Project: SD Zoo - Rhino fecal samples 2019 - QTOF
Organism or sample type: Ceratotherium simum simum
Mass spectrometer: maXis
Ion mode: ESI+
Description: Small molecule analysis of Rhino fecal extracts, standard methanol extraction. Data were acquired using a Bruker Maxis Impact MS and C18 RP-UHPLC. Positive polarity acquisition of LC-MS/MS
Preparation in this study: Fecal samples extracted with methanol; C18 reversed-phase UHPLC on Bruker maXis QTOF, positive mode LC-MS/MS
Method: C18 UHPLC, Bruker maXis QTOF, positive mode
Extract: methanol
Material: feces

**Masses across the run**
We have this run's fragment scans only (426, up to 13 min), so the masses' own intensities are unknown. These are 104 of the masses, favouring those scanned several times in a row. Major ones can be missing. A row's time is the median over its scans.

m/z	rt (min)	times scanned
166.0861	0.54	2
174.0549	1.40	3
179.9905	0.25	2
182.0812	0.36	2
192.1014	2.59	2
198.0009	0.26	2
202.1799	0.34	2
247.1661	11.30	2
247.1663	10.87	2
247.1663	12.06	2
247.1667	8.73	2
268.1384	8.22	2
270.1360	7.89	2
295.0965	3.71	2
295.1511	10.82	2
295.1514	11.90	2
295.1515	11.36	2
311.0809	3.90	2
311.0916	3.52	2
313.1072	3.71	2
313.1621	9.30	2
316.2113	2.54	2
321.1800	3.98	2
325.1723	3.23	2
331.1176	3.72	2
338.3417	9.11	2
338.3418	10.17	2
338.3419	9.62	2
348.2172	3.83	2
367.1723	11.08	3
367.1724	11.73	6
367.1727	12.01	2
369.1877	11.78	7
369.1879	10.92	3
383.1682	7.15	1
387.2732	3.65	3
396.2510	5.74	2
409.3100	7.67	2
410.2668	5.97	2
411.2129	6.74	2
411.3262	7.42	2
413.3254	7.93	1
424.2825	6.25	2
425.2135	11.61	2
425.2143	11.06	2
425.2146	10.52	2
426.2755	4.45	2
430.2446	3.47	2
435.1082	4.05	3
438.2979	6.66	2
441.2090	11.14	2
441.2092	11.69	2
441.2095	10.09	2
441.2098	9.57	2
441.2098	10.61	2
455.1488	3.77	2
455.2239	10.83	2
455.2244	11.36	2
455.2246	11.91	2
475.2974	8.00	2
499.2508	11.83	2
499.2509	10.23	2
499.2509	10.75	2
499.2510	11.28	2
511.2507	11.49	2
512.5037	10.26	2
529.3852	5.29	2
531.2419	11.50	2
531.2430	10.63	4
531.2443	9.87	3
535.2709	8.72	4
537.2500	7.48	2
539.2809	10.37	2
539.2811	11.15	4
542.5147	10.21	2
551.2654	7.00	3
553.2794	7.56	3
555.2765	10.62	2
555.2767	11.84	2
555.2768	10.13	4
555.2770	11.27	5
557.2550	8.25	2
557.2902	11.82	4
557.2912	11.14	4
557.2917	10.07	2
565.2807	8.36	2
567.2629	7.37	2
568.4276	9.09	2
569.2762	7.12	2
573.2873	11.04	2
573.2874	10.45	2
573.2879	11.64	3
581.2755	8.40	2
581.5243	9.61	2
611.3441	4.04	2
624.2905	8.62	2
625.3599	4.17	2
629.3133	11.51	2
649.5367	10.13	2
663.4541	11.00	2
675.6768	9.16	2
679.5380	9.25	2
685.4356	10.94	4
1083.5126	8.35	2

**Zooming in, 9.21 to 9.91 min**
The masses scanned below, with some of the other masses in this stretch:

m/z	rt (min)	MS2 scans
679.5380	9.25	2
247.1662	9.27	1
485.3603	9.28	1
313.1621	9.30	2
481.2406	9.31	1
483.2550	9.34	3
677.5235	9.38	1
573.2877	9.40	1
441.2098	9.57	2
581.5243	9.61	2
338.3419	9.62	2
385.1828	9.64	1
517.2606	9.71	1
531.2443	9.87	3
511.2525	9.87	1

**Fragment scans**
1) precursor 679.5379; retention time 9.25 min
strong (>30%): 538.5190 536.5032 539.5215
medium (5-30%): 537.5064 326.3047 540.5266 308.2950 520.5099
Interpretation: Lipid PE-Cer 34:0;O3 (C36H75N2O7P, [M+H]+); chains and positions are not fixed. Confidence 0.96.
Peaks: 308.2950 = C20H38NO+; 326.3047 = C20H40NO2+; 520.5099 = C34H66NO2+; 536.5032 = C34H66NO3+; 538.5190 = C34H68NO3+ (C2H8NO4P lost)

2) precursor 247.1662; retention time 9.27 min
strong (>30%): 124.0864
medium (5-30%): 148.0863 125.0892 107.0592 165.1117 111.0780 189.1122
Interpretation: Tentative composition C12H19N6+. Confidence 0.74.
Peaks: 107.0592 = C6H7N2+ (C6H12N4 lost); 124.0864 = C6H10N3+ (C6H9N3 lost); 148.0863 = C8H10N3+ (C4H9N3 lost); 189.1122 = C10H13N4+ (C2H6N2 lost)

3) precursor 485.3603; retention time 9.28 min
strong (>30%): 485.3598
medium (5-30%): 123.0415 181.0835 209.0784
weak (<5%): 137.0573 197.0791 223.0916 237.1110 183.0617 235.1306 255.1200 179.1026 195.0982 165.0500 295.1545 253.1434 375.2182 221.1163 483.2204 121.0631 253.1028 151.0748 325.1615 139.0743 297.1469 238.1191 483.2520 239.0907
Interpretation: Tentative composition C29H50NaO4+. This ion alone may not settle the call. Confidence 0.85.
Peaks: 121.0631 = C6H10NaO+; 151.0748 = C9H11O2+; 253.1434 = C14H21O4+; 485.3598 = precursor

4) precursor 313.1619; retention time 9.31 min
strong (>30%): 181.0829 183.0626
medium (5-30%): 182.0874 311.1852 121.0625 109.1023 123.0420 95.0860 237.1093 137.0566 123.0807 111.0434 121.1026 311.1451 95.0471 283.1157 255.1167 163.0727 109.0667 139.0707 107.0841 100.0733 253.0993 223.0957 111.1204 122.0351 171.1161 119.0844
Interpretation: Likely formula C14H26O6 ([M+Na]+, ion C14H26NaO6+). Confidence 0.72.
Peaks: 95.0471 = C4H8NaO+; 95.0860 = C7H11+; 109.1023 = C8H13+; 111.0434 = C6H7O2+; 121.0625 = C6H10NaO+ (C8H16O5 lost); 123.0807 = C8H11O+; 163.0727 = C8H12NaO2+ (C6H14O4 lost); 171.1161 = C13H15+; 283.1157 = C12H20NaO6+ (C2H6 lost)

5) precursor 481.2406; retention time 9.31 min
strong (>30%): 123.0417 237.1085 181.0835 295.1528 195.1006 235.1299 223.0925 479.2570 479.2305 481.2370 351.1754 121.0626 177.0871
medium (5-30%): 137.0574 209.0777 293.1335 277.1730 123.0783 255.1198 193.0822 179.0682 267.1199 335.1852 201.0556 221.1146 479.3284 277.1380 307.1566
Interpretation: Likely formula C23H38O9 ([M+Na]+, ion C23H38NaO9+). This scan alone may not settle the call. Confidence 0.74.
Peaks: 121.0626 = C6H10NaO+; 123.0783 = C6H12NaO+; 201.0556 = C12H9O3+; 221.1146 = C11H18NaO3+; 267.1199 = C12H20NaO5+; 307.1566 = C17H23O5+; 351.1754 = C17H28NaO6+ (C6H10O3 lost)

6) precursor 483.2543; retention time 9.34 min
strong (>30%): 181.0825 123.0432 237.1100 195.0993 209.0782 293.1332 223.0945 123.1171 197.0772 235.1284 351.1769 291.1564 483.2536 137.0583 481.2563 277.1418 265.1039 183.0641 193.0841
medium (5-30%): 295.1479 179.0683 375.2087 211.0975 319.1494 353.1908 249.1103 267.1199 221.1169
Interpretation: Tentative composition C23H40NaO9+. This scan alone may not settle the call. Confidence 0.70.
Peaks: 123.1171 = C9H15+; 211.0975 = C11H15O4+; 221.1169 = C13H17O3+; 265.1039 = C12H18NaO5+; 267.1199 = C12H20NaO5+; 277.1418 = C14H22NaO4+; 291.1564 = C15H24NaO4+ (C8H16O5 lost); 319.1494 = C16H24NaO5+ (C7H16O4 lost); 351.1769 = C17H28NaO6+ (C6H12O3 lost); 483.2536 = precursor

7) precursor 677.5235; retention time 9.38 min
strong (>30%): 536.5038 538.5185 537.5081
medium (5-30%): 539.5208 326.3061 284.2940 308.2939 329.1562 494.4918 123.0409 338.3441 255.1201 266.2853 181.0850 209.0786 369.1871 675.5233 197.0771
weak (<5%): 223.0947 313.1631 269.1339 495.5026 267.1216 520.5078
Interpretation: Formula candidates: C36H74N2O7P+ 0.21. Neutral losses: C2H8NO4P to 536.5038.

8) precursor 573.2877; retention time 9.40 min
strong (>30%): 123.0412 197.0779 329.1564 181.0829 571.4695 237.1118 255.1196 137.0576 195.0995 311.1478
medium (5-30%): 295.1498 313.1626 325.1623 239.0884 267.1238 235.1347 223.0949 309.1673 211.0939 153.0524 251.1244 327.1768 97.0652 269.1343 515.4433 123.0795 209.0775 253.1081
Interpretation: Formula candidates: C26H46NaO12+ 0.11.

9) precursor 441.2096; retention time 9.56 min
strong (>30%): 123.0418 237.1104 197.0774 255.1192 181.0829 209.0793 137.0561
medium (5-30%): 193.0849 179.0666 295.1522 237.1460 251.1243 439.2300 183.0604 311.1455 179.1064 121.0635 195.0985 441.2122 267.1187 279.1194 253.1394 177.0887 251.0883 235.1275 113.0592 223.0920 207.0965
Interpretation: Likely formula C20H34O9 ([M+Na]+, ion C20H34NaO9+). This scan alone may not settle the call. Confidence 0.81.
Peaks: 113.0592 = C6H9O2+; 121.0635 = C6H10NaO+; 177.0887 = C9H14NaO2+; 179.1064 = C11H15O2+; 237.1460 = C12H22NaO3+; 251.0883 = C11H16NaO5+ (C9H18O4 lost); 251.1243 = C12H20NaO4+ (C8H14O5 lost); 253.1394 = C12H22NaO4+ (C8H12O5 lost); 267.1187 = C12H20NaO5+ (C8H14O4 lost); 279.1194 = C13H20NaO5+ (C7H14O4 lost); 295.1522 = C14H24NaO5+ (C6H10O4 lost); 311.1455 = C14H24NaO6+ (C6H10O3 lost); 441.2122 = precursor

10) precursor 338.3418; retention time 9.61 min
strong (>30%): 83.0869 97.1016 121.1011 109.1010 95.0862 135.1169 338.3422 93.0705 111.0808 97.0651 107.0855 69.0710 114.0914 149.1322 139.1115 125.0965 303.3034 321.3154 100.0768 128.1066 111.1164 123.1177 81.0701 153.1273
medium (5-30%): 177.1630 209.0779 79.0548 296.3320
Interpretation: Ion formula C22H44NO+; adduct and structure open. Confidence 1.00. Likely class: Fatty Acyls.
Peaks: 69.0710 = C5H9+; 79.0548 = C6H7+; 81.0701 = C6H9+; 93.0705 = C7H9+; 95.0862 = C7H11+; 97.0651 = C6H9O+; 97.1016 = C7H13+; 100.0768 = C5H10NO+; 107.0855 = C8H11+; 109.1010 = C8H13+; 111.0808 = C7H11O+; 111.1164 = C8H15+; 114.0914 = C6H12NO+; 121.1011 = C9H13+; 123.1177 = C9H15+; 125.0965 = C8H13O+; 128.1066 = C7H14NO+; 135.1169 = C10H15+; 139.1115 = C9H15O+ (C13H29N lost); 149.1322 = C11H17+; 153.1273 = C10H17O+ (C12H27N lost); 177.1630 = C13H21+; 296.3320 = C20H42N+ (C2H2O lost); 303.3034 = C22H39+ (H2O + NH3 lost); 321.3154 = C22H41O+ (NH3 lost); 338.3422 = precursor

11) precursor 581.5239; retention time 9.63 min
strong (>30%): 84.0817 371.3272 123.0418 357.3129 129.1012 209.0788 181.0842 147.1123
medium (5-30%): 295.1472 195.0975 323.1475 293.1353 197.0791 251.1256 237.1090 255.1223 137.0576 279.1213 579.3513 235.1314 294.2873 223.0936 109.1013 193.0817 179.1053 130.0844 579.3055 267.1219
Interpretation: Likely formula C35H68N2O4 ([M+H]+, ion C35H69N2O4+).

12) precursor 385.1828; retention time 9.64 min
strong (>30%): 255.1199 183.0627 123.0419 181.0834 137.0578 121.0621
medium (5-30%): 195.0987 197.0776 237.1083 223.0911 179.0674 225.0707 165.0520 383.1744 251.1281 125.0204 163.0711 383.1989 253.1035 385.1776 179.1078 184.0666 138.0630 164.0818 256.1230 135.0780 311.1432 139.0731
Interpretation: Tentative composition C17H30NaO8+. Confidence 0.60.
Peaks: 121.0621 = C6H10NaO+; 125.0204 = C4H6NaO3+; 135.0780 = C7H12NaO+; 139.0731 = C6H12NaO2+; 165.0520 = C7H10NaO3+; 179.1078 = C11H15O2+; 251.1281 = C14H19O4+; 253.1035 = C11H18NaO5+ (C6H12O3 lost)

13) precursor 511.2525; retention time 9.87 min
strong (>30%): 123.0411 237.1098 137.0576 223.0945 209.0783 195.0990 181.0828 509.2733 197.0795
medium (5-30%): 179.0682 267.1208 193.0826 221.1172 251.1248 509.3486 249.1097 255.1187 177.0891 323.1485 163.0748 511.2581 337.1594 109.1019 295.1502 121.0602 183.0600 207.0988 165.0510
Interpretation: Formula candidates: C24H40NaO10+ 0.11. Fragments with one fitting formula: 109.1019 C8H13+.

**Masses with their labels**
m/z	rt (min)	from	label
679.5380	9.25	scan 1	PE-Cer 34:0;O3, C36H75N2O7P [M+H]+
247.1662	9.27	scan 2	tentatively C12H19N6+
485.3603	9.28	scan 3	tentatively C29H50NaO4+
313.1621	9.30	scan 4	probably C14H26O6 [M+Na]+
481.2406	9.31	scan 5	probably C23H38O9 [M+Na]+
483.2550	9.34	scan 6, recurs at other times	tentatively C23H40NaO9+ (perhaps background, or a peak's tail)
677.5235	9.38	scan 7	not assigned
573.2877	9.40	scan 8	not assigned
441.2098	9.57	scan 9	probably C20H34O9 [M+Na]+
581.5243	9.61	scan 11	probably C35H68N2O4 [M+H]+
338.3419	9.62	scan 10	C22H44NO+
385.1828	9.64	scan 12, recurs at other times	tentatively C17H30NaO8+ (perhaps background, or a peak's tail)
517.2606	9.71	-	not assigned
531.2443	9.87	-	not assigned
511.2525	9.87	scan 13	not assigned